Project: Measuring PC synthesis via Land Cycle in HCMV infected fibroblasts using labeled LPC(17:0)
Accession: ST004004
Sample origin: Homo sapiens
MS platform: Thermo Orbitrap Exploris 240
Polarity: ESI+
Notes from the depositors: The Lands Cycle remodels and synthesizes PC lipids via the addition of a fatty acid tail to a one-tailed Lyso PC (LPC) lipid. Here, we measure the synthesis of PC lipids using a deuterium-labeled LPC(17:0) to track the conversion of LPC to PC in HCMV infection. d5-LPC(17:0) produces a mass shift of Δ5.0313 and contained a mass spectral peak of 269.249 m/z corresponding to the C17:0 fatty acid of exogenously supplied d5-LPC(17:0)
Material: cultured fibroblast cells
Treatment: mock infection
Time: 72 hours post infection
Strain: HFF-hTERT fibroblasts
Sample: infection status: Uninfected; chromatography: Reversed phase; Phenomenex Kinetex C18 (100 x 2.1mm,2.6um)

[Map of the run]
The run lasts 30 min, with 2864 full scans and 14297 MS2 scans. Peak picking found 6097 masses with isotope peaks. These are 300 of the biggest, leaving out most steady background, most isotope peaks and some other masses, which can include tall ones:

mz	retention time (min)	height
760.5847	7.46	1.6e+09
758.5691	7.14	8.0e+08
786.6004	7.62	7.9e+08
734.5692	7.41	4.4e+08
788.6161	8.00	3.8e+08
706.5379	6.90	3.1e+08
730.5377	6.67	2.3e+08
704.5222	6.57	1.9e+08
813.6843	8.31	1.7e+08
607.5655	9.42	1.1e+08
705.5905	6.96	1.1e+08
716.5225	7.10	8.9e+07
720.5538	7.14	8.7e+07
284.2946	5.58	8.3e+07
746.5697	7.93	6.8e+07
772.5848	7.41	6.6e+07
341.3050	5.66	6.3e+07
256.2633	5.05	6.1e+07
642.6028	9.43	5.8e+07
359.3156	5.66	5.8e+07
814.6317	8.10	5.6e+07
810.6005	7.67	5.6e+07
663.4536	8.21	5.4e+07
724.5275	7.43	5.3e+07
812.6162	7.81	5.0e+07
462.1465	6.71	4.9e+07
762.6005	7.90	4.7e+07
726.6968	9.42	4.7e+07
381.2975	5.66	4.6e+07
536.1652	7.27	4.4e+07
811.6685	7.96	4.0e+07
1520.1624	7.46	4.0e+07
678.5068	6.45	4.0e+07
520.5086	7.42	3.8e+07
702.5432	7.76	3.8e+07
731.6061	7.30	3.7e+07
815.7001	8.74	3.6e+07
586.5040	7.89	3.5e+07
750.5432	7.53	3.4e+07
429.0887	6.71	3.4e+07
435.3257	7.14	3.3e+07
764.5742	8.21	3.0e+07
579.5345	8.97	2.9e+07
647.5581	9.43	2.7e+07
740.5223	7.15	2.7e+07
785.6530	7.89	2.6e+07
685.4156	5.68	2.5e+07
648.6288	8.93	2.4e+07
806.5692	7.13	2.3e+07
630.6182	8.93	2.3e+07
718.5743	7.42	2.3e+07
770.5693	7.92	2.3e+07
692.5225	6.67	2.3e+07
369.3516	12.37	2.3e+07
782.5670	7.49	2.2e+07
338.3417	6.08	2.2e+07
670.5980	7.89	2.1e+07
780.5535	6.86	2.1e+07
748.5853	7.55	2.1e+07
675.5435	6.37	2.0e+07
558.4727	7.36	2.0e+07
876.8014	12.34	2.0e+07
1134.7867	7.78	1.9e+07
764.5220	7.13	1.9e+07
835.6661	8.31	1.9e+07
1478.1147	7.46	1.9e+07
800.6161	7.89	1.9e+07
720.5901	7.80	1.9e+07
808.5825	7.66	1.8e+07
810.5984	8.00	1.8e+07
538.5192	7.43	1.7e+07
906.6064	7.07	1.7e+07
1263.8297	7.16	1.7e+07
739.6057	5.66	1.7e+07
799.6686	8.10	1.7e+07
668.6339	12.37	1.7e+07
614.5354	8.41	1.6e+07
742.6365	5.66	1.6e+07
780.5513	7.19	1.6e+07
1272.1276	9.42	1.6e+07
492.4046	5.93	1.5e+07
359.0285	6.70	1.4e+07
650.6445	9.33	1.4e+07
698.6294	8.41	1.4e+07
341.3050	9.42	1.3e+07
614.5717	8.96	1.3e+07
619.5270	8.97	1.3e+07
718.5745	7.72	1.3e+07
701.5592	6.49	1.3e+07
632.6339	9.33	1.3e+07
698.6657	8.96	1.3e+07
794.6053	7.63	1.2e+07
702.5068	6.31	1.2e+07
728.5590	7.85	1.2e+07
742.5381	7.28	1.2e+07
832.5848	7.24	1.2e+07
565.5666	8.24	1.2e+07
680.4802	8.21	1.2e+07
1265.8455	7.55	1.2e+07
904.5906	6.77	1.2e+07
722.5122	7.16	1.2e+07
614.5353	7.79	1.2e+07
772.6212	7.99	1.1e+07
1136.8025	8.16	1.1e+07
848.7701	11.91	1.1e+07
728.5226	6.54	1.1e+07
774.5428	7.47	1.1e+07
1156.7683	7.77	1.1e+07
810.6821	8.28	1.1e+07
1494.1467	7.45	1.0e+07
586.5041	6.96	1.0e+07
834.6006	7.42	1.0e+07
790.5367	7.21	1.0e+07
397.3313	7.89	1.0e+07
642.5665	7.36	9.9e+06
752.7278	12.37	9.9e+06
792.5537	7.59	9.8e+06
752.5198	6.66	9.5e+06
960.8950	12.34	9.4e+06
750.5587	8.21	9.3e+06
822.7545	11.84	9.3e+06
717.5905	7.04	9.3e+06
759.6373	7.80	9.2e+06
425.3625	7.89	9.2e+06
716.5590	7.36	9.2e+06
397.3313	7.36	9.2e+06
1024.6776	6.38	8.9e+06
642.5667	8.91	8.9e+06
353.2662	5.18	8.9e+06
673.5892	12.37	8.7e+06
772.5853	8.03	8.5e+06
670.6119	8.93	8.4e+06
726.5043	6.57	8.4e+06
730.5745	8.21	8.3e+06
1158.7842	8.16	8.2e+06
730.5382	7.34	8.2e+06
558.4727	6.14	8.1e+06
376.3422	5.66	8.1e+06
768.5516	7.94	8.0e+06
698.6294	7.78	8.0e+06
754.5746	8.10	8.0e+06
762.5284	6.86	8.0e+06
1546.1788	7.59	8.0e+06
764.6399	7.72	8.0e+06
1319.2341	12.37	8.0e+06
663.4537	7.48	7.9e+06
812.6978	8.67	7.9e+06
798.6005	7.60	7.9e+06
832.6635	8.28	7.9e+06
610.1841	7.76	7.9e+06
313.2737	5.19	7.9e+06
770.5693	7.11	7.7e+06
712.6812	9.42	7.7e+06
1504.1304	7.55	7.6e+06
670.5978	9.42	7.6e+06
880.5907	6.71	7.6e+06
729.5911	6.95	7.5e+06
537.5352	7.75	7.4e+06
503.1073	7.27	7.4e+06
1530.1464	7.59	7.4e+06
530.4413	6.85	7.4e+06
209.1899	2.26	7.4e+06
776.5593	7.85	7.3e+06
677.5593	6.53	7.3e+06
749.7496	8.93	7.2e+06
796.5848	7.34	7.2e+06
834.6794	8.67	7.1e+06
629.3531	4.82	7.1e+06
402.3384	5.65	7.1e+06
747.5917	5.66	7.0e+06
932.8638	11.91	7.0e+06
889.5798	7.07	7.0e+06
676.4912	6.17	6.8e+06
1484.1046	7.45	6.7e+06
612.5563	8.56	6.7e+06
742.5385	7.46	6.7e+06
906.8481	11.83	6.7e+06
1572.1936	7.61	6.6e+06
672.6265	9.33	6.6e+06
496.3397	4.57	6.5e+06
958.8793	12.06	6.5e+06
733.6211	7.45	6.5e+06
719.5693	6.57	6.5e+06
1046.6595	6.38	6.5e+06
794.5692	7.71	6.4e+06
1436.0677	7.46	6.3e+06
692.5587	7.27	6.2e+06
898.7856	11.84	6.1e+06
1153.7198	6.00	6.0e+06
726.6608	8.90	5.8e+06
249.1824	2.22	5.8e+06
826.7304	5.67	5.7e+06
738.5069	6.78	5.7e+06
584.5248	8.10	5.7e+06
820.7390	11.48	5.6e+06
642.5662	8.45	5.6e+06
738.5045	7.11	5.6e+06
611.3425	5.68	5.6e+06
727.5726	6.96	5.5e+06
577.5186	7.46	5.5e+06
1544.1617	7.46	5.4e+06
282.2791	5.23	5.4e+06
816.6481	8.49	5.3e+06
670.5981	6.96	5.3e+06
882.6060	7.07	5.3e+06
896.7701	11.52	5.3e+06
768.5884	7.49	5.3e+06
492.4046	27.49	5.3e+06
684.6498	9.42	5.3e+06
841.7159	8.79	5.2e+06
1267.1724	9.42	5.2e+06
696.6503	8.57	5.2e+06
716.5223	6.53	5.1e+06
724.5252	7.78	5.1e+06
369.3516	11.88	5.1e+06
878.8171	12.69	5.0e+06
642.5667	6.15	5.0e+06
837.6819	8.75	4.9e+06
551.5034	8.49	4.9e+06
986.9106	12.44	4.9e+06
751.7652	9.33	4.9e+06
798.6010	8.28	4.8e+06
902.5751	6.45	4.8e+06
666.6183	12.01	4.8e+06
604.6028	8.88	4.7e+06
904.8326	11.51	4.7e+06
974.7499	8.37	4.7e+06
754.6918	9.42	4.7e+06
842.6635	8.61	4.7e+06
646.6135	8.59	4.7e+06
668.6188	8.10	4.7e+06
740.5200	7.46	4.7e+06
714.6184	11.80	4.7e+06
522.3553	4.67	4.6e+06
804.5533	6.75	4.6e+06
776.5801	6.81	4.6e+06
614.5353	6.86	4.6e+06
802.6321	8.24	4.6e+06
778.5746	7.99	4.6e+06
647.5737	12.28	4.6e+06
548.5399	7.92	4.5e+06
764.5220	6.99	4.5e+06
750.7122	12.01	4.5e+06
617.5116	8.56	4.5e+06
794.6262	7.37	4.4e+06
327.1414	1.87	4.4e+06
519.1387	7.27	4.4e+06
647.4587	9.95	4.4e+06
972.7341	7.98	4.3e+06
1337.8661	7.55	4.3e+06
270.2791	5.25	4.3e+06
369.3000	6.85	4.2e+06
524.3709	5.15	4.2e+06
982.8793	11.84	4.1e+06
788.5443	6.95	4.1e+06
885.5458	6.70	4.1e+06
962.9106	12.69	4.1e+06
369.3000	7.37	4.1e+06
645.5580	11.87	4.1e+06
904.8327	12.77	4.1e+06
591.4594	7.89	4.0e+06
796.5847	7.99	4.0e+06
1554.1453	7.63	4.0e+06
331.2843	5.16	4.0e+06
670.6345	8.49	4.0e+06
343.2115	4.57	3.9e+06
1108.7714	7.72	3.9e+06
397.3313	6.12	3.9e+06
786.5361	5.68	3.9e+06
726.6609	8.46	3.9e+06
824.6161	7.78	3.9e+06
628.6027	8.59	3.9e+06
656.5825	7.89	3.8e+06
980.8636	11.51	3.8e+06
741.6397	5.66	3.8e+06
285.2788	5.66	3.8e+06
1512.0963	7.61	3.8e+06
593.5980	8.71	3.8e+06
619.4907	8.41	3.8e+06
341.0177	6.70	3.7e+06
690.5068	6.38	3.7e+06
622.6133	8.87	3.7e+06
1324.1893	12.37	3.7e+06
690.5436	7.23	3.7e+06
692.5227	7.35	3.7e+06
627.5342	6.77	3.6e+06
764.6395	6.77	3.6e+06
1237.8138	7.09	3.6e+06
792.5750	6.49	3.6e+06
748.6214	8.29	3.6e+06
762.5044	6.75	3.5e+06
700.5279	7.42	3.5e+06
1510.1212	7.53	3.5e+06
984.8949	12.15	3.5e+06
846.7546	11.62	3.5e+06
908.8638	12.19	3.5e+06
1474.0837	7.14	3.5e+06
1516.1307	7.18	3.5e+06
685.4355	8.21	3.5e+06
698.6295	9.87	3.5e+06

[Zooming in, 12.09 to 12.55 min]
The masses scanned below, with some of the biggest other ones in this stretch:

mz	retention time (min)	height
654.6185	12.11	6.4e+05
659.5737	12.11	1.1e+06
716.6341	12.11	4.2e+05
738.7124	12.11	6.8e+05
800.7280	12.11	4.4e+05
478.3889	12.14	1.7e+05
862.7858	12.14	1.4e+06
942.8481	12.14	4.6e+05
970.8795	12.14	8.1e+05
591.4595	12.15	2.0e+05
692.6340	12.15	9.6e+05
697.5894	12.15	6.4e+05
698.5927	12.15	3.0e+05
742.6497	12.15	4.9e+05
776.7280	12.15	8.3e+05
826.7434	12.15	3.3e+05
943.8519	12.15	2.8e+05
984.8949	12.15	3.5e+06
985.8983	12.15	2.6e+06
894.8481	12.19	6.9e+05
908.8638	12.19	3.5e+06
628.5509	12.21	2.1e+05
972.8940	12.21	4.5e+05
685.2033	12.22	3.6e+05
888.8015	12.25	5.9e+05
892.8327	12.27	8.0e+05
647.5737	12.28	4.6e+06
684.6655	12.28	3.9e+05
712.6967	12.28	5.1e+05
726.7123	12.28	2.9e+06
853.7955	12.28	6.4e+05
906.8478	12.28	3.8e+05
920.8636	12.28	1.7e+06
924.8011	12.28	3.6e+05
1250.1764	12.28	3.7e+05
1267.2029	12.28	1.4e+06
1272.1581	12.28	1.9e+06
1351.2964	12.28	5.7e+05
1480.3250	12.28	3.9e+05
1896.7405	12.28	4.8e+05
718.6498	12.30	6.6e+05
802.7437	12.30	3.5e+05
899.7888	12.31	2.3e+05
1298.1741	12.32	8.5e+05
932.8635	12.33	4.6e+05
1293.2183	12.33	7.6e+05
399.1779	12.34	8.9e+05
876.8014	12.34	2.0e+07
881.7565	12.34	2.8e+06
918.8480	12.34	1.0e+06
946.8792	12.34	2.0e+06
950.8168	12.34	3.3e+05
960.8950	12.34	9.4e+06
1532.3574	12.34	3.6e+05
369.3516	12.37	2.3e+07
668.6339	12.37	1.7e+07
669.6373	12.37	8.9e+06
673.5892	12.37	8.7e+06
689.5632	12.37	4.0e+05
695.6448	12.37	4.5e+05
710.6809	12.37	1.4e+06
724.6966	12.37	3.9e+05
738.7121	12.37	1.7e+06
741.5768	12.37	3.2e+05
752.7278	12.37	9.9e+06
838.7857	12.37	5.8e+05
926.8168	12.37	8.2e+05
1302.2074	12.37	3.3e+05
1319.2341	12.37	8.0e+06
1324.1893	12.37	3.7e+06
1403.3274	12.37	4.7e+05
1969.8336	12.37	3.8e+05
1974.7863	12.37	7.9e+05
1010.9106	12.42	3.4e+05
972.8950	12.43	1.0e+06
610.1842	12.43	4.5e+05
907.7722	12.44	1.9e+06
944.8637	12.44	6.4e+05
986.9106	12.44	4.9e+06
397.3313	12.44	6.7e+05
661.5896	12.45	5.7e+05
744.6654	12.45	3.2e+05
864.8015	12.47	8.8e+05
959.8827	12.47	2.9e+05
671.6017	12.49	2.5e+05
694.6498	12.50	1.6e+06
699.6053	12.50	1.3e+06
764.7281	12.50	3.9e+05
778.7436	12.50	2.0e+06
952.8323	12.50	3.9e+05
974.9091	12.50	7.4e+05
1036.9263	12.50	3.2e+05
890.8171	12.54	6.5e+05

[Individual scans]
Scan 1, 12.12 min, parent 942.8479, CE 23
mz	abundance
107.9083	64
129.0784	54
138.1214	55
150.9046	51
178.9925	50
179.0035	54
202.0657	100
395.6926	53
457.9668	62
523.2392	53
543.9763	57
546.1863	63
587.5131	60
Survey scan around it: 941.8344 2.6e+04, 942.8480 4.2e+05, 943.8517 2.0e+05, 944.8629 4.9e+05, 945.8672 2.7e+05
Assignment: Tentative composition C60H112NO6+. Much of the strong signal is not assigned to this ion.

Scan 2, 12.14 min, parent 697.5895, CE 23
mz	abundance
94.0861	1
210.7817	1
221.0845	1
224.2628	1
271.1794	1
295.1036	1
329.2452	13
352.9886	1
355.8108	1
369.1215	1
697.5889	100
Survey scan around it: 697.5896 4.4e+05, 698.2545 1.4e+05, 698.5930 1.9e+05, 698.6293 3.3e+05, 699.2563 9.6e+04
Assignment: Tentative composition C47H78NaO2+.
Peak assignments: 697.5889 = C47H78NaO2+ (precursor); 329.2452 = C20H34NaO2+

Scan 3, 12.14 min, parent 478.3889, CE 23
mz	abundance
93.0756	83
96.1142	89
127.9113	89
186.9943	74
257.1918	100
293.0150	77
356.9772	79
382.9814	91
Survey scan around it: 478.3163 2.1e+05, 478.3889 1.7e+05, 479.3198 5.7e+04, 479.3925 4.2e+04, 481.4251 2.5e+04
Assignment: Tentative composition C29H52NO4+. This scan alone may not settle the call. Much of the strong signal is not assigned to this ion. The spectrum may be mixed.

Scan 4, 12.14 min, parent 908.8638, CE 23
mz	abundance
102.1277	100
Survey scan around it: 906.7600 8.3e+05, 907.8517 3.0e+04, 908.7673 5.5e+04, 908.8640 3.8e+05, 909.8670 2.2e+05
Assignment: The ion is C57H114NO6+. This scan alone may not settle the call.

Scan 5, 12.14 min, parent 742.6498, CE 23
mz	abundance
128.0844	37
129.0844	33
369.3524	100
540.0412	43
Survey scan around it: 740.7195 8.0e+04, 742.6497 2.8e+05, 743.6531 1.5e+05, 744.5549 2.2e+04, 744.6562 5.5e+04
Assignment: Likely the lipid CE 24:6 (C51H80O2, [M+NH4]+).

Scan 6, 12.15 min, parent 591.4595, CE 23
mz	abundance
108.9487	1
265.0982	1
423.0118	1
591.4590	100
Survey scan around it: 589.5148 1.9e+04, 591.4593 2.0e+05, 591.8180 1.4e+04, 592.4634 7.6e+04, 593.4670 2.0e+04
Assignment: The ion is C34H64NaO6+. This ion alone may not settle the call.

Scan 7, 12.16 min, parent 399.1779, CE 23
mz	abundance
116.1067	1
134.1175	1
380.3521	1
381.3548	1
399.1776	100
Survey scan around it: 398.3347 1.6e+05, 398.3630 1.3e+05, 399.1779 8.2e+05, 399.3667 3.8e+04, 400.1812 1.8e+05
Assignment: Tentative composition C21H28NaO6+. This ion alone may not settle the call.

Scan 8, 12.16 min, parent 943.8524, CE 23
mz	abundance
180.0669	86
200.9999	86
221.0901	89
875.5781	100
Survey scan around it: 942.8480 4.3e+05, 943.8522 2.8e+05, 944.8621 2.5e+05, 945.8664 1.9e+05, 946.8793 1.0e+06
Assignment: Tentative composition C60H112NO6+. What was isolated is the M+1 isotope of that ion.

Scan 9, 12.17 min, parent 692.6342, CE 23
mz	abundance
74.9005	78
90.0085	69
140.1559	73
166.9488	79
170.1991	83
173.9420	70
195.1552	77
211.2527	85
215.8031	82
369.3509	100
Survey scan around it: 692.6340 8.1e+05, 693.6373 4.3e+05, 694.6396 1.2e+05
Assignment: Level 3: CE 20:3 | C47H78O2 | [M+NH4]+.
Peak assignments: 369.3509 = C27H45+

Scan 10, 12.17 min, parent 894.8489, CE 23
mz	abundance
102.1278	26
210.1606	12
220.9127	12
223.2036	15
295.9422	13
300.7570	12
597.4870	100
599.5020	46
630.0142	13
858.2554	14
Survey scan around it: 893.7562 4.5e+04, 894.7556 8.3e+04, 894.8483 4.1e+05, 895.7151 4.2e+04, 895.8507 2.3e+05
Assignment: Tentative composition C56H112NO6+.

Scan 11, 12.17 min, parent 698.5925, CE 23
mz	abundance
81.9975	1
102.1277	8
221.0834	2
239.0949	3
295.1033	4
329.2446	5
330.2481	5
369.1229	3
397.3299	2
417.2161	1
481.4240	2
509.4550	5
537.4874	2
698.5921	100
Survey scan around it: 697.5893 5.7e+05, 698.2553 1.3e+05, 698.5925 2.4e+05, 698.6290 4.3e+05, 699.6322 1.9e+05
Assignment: Tentative composition C47H78NaO2+. What was isolated is the M+1 isotope of that ion. The spectrum may be mixed.

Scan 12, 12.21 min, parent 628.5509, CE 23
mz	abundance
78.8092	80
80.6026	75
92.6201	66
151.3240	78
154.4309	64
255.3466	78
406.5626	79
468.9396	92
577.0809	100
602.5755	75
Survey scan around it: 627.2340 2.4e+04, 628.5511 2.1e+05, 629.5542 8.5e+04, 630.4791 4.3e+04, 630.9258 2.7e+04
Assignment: Tentative composition C37H74NO6+. This scan alone may not settle the call. Much of the strong signal is not assigned to this ion.

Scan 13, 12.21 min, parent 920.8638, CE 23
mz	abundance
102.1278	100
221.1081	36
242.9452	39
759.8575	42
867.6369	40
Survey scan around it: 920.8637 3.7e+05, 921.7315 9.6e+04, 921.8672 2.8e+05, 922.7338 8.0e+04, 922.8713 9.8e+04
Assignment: The ion is C58H114NO6+.

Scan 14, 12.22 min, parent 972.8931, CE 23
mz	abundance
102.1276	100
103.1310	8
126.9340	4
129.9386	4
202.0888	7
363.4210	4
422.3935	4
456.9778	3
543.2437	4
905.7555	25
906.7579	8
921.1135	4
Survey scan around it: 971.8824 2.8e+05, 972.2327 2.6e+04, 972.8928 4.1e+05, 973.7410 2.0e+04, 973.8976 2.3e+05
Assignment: The ion is C62H118NO6+. This scan alone may not settle the call.

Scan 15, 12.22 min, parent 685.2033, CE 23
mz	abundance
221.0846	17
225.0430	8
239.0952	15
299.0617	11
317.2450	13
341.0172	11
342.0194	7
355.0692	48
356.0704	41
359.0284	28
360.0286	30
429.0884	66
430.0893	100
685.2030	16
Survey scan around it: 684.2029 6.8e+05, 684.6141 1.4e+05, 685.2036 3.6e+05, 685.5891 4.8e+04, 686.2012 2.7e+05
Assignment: Likely siloxane background ion.

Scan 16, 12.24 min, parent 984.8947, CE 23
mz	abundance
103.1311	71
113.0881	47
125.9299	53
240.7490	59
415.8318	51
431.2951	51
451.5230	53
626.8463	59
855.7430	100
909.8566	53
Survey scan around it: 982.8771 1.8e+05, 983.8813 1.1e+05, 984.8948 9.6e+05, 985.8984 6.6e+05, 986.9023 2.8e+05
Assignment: Tentative composition C63H118NO6+.

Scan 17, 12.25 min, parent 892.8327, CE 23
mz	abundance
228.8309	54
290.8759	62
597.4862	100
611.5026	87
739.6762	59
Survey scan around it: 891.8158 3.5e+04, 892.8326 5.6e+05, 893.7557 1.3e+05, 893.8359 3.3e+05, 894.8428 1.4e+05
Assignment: Tentative composition C56H110NO6+. Much of the strong signal is not assigned to this ion.

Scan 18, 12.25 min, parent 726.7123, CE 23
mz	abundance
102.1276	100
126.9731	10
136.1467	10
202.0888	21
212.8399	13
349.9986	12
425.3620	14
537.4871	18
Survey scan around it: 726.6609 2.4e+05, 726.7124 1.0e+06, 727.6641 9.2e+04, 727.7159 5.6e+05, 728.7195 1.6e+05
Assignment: Tentative composition C49H92NO2+. This scan alone may not settle the call.

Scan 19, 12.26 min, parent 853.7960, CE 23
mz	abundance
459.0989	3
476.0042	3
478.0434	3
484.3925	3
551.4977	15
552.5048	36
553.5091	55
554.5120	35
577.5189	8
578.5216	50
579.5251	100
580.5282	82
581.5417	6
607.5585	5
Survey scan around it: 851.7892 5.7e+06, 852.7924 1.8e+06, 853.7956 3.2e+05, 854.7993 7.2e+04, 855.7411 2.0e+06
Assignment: The ion is C52H105N2O6+. This ion alone may not settle the call.

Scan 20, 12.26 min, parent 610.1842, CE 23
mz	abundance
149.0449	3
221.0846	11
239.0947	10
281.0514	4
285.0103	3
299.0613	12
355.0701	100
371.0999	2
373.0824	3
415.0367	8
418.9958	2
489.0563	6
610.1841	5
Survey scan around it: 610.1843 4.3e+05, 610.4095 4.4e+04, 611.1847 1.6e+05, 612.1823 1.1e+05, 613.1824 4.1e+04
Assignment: Likely siloxane background ion.

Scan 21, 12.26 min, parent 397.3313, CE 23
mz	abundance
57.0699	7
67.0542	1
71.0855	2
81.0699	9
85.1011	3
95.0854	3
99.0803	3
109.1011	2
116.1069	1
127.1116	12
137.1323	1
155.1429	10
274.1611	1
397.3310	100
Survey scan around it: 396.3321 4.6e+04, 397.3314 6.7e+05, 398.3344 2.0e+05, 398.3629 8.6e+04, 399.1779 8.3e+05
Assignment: The ion is C24H45O4+.
Peak assignments: 397.3310 = C24H45O4+ (precursor); 155.1429 = C10H19O+; 137.1323 = C10H17+; 127.1116 = C8H15O+; 109.1011 = C8H13+; 99.0803 = C6H11O+; 95.0854 = C7H11+; 85.1011 = C6H13+; 81.0699 = C6H9+; 71.0855 = C5H11+; 67.0542 = C5H7+; 57.0699 = C4H9+
Ranked candidates for C24H46O5 [M+H-H2O]+: 0.18 [2-(hydroxymethyl)-2-(octanoyloxymethyl)butyl] decanoate, CCCCCCCCCC(=O)OCC(CC)(CO)COC(=O)CCCCCCC; 0.82 not listed

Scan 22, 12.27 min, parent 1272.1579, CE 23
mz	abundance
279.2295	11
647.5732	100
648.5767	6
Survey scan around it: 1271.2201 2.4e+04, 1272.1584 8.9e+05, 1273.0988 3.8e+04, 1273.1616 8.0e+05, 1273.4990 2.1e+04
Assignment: Tentative composition C86H152NaO4+. Much of the strong signal is not assigned to this ion.

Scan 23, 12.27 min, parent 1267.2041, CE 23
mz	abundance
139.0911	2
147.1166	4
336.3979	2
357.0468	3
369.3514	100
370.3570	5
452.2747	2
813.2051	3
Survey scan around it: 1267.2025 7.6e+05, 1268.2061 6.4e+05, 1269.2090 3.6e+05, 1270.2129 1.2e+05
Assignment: Appears at about the same time as scan 22, and together they fit one molecule, C86H152O4, as [M+Na]+ there and [M+NH4]+ here. So this ion is probably C86H156NO4+.
Peak assignments: 369.3514 = C27H45+

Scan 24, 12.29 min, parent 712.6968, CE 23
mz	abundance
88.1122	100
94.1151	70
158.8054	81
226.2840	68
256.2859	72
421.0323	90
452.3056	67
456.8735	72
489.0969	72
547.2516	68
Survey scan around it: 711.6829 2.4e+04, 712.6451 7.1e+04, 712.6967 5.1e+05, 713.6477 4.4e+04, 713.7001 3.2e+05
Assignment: Tentative composition C48H90NO2+. This scan alone may not settle the call. Much of the strong signal is not assigned to this ion.

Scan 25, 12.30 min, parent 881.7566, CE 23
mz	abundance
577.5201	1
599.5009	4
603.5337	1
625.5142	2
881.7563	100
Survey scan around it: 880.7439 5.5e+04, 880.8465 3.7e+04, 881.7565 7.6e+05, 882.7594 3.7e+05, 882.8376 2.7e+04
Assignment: Likely formula C55H102O6 ([M+Na]+, ion C55H102NaO6+).
Peak assignments: 881.7563 = C55H102NaO6+ (precursor); 599.5009 = C37H68NaO4+; 577.5201 = C37H69O4+

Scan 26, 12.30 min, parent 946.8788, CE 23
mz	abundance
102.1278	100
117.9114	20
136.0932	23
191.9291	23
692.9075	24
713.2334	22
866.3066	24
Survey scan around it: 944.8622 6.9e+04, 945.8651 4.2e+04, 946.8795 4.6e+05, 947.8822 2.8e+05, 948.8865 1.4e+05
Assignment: Tentative composition C60H116NO6+. Much of the strong signal is not assigned to this ion.

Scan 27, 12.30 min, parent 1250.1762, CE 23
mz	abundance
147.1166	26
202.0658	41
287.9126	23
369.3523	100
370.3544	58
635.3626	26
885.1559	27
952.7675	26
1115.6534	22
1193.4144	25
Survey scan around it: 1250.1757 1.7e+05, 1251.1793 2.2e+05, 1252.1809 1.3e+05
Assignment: Comes out with scan 22, and together they fit one molecule, C86H152O4, as [M+Na]+ there and [M+H]+ here. The ion is then C86H153O4+.

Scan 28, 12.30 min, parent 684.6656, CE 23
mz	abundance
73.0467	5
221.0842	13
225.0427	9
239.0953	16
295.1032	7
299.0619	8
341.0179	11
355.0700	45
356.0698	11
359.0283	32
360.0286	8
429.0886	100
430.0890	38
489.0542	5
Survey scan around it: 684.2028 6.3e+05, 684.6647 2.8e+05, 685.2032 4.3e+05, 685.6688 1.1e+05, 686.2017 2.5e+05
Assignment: Likely siloxane background ion. The spectrum may be mixed.

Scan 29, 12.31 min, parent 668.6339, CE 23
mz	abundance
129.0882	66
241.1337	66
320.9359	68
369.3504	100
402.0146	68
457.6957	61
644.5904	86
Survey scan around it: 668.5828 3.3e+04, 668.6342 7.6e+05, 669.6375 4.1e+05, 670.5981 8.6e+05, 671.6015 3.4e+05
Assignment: Fragments are those of a cholesteryl ester. Mass fits CE 18:1, C45H78O2, as [M+NH4]+.
Peak assignments: 369.3504 = C27H45+

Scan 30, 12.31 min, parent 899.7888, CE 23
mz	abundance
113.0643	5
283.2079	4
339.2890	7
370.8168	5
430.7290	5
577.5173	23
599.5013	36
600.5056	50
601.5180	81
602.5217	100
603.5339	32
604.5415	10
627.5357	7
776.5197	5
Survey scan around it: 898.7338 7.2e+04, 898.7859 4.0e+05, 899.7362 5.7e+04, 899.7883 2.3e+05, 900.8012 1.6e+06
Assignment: The ion is C57H104NO6+. What was isolated is the M+1 isotope of that ion.

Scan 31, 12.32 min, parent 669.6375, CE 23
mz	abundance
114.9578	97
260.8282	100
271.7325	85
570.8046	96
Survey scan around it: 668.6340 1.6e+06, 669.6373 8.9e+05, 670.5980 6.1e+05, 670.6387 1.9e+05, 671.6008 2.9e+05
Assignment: Likely inorganic or metal-containing ion.

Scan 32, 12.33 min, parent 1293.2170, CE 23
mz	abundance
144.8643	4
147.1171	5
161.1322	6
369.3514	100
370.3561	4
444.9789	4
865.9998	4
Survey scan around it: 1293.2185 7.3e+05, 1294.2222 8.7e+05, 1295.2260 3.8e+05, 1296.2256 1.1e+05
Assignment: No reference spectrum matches. No confident formula.

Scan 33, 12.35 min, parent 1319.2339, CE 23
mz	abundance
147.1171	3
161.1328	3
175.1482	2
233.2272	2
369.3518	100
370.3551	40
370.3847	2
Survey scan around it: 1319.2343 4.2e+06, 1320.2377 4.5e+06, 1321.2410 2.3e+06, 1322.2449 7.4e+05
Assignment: Elutes with scan 29, and together they fit one molecule, C45H78O2, as [M+NH4]+ there and [2M+NH4]+ here. Lipid CE 18:1 (C45H78O2, [2M+NH4]+); chains and positions are not fixed. This ion alone may not settle the call.
Peak assignments: 369.3518 = C27H45+

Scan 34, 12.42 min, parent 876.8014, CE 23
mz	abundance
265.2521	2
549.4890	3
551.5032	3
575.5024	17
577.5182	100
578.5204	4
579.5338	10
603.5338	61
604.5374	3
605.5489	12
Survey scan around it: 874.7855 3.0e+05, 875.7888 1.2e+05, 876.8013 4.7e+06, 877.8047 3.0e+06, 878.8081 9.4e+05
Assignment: Appears at about the same time as scan 25, and the two masses fit one molecule, C55H102O6, as [M+Na]+ there and [M+NH4]+ here. Level 3: TG 52:2 | C55H102O6 | [M+NH4]+.
Peak assignments: 605.5489 = C39H73O4+; 603.5338 = C39H71O4+; 579.5338 = C37H71O4+; 577.5182 = C37H69O4+; 575.5024 = C37H67O4+

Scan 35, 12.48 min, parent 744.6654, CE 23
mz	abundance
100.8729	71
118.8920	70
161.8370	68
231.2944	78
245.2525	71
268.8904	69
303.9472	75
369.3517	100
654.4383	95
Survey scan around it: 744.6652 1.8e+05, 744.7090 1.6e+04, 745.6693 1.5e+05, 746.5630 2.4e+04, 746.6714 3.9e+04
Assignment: Fragments are those of a cholesteryl ester. Mass fits CE 24:5, C51H82O2, as [M+NH4]+.
Peak assignments: 369.3517 = C27H45+

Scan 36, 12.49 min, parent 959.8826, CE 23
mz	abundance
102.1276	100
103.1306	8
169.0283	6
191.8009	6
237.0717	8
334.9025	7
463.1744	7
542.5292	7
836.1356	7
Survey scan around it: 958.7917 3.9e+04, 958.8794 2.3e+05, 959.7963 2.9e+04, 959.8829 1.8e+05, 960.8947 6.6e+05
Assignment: The ion is C61H116NO6+. What was isolated is the M+1 isotope of that ion.

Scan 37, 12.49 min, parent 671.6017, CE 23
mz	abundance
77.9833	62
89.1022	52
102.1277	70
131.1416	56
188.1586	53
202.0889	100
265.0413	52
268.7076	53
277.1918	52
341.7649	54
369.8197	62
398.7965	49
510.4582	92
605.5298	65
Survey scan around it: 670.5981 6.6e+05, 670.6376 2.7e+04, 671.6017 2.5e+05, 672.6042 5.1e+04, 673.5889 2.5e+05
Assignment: The ion is C40H80NO6+. What was isolated is the M+1 isotope of that ion.

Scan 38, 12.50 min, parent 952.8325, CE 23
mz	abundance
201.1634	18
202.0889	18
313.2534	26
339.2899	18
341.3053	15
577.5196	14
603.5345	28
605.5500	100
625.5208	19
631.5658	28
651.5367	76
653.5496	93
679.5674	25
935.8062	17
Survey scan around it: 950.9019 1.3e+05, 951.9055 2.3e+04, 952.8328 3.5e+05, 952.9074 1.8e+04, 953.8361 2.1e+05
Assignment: Lipid: TG 58:6 (C61H106O6, [M+NH4]+).
Peak assignments: 935.8062 = C61H107O6+ loss of NH3; 679.5674 = C45H75O4+; 653.5496 = C43H73O4+; 631.5658 = C41H75O4+; 605.5500 = C39H73O4+; 603.5345 = C39H71O4+; 577.5196 = C37H69O4+; 341.3053 = C21H41O3+; 339.2899 = C21H39O3+; 313.2534 = C22H33O+; 201.1634 = C15H21+

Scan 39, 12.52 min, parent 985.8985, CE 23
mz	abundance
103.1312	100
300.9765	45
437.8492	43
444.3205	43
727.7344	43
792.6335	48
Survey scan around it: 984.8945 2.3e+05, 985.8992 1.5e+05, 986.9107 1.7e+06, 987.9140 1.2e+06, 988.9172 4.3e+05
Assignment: Tentative composition C63H118NO6+. What was isolated is the M+1 isotope of that ion.

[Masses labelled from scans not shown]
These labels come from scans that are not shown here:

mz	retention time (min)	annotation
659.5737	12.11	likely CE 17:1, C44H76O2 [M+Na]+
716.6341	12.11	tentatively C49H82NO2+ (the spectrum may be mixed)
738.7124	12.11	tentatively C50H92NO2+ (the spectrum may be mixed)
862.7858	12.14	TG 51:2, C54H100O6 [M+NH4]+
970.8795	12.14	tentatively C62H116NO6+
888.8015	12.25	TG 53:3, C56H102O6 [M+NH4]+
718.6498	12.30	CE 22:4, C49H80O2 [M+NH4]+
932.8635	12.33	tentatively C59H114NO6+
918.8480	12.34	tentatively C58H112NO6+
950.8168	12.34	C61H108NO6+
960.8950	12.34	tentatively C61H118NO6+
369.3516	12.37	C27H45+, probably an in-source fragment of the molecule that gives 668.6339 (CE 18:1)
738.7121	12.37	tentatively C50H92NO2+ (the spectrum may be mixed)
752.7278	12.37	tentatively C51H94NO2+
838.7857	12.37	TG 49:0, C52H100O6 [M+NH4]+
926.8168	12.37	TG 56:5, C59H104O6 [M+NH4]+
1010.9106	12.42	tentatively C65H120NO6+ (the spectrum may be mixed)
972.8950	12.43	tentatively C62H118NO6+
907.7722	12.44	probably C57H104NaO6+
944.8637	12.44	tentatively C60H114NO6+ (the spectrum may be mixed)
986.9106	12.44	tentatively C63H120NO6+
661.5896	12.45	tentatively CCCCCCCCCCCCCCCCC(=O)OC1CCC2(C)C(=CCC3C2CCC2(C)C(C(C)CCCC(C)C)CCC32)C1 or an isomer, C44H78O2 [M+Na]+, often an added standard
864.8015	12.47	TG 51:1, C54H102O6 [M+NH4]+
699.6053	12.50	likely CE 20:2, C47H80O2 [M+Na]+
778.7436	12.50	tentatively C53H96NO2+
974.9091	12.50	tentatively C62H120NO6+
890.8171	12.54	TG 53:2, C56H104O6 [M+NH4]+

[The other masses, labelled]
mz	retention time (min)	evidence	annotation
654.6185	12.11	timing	probably [M+NH4]+ of the molecule that gives 659.5737 (likely CE 17:1)
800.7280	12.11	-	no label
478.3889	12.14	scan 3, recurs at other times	tentatively C29H52NO4+ (the spectrum may be mixed) (perhaps background, or a peak's tail)
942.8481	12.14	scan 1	tentatively C60H112NO6+ (the spectrum may be mixed)
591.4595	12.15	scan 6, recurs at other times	probably C34H64NaO6+ (perhaps background, or a peak's tail)
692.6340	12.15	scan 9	CE 20:3, C47H78O2 [M+NH4]+
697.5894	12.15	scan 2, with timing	probably [M+Na]+ of the molecule that gives 692.6340 (CE 20:3)
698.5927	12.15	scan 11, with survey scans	probably an isotope peak of 697.5894
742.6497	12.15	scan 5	likely CE 24:6, C51H80O2 [M+NH4]+
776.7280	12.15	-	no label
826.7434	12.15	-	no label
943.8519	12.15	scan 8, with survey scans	probably an isotope peak of 942.8481
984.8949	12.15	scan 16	tentatively C63H118NO6+
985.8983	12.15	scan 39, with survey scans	probably an isotope peak of 984.8949
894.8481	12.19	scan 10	tentatively C56H112NO6+
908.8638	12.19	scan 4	probably C57H114NO6+
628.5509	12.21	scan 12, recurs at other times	tentatively C37H74NO6+ (the spectrum may be mixed) (perhaps background, or a peak's tail)
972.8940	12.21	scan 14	probably C62H118NO6+
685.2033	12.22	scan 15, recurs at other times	probably a siloxane background ion (perhaps background, or a peak's tail)
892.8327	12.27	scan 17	tentatively C56H110NO6+ (the spectrum may be mixed)
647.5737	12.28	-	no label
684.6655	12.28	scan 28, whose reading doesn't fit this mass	no label
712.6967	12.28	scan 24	tentatively C48H90NO2+ (the spectrum may be mixed)
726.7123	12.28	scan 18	tentatively C49H92NO2+
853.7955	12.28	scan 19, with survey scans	probably an isotope peak of 850.7858, and not the ion that its scan alone suggests
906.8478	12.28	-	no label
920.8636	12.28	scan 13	probably C58H114NO6+
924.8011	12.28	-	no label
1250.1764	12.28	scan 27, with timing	probably [M+H]+ of the molecule that gives 1272.1581 (tentatively C86H152O4)
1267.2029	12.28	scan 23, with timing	probably [M+NH4]+ of the molecule that gives 1272.1581 (tentatively C86H152O4)
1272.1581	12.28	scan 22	tentatively C86H152NaO4+ (the spectrum may be mixed), which with 1250.1764 and 1267.2029 fits [M+Na]+ of C86H152O4
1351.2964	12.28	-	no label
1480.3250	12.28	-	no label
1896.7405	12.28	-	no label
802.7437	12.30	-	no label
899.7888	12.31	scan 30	perhaps an isotope peak of C57H104NO6+
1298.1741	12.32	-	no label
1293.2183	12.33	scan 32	no label
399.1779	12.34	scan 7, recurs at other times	tentatively C21H28NaO6+ (perhaps background, or a peak's tail)
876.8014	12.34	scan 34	TG 52:2, C55H102O6 [M+NH4]+
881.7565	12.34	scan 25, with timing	probably [M+Na]+ of the molecule that gives 876.8014 (TG 52:2)
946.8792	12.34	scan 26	tentatively C60H116NO6+ (the spectrum may be mixed)
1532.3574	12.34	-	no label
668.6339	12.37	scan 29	CE 18:1, C45H78O2 [M+NH4]+
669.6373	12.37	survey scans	probably an isotope peak of 668.6339
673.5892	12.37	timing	probably [M+Na]+ of the molecule that gives 668.6339 (CE 18:1)
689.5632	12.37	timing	probably [M+K]+ of the molecule that gives 668.6339 (CE 18:1)
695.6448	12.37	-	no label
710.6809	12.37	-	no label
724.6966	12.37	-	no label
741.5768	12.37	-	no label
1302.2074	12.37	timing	probably [2M+H]+ of the molecule that gives 668.6339 (CE 18:1)
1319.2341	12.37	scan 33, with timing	probably [2M+NH4]+ of the molecule that gives 668.6339 (CE 18:1)
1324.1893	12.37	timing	probably [2M+Na]+ of the molecule that gives 668.6339 (CE 18:1)
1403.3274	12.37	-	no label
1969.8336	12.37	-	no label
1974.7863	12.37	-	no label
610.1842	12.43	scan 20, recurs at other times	probably a siloxane background ion (perhaps background, or a peak's tail)
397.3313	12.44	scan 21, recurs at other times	C24H45O4+ (perhaps background, or a peak's tail)
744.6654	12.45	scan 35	CE 24:5, C51H82O2 [M+NH4]+
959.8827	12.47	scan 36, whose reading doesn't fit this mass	no label
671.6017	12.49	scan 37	perhaps an isotope peak of C40H80NO6+
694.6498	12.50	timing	probably [M+NH4]+ of the molecule that gives 699.6053 (likely CE 20:2)
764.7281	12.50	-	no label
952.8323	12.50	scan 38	TG 58:6, C61H106O6 [M+NH4]+
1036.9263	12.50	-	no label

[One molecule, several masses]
- At 12.11 min, 2 masses probably come from one molecule, likely CE 17:1 (C44H76O2): 659.5737 [M+Na]+ and 654.6185 [M+NH4]+.
- At 12.15 min, 2 masses probably come from one molecule, CE 20:3 (C47H78O2): 692.6340 [M+NH4]+ and 697.5894 [M+Na]+.
- At 12.28 min, 3 masses probably come from one molecule, C86H152O4: 1272.1581 [M+Na]+, 1250.1764 [M+H]+ and 1267.2029 [M+NH4]+.
- At 12.34 min, 2 masses probably come from one molecule, TG 52:2 (C55H102O6): 876.8014 [M+NH4]+ and 881.7565 [M+Na]+.
- At 12.37 min, 7 masses probably come from one molecule, CE 18:1 (C45H78O2): 668.6339 [M+NH4]+, 673.5892 [M+Na]+, 689.5632 [M+K]+, 1302.2074 [2M+H]+, 1324.1893 [2M+Na]+, 1319.2341 [2M+NH4]+ and 369.3516 fragment.
- At 12.50 min, 2 masses probably come from one molecule, likely CE 20:2 (C47H80O2): 699.6053 [M+Na]+ and 694.6498 [M+NH4]+.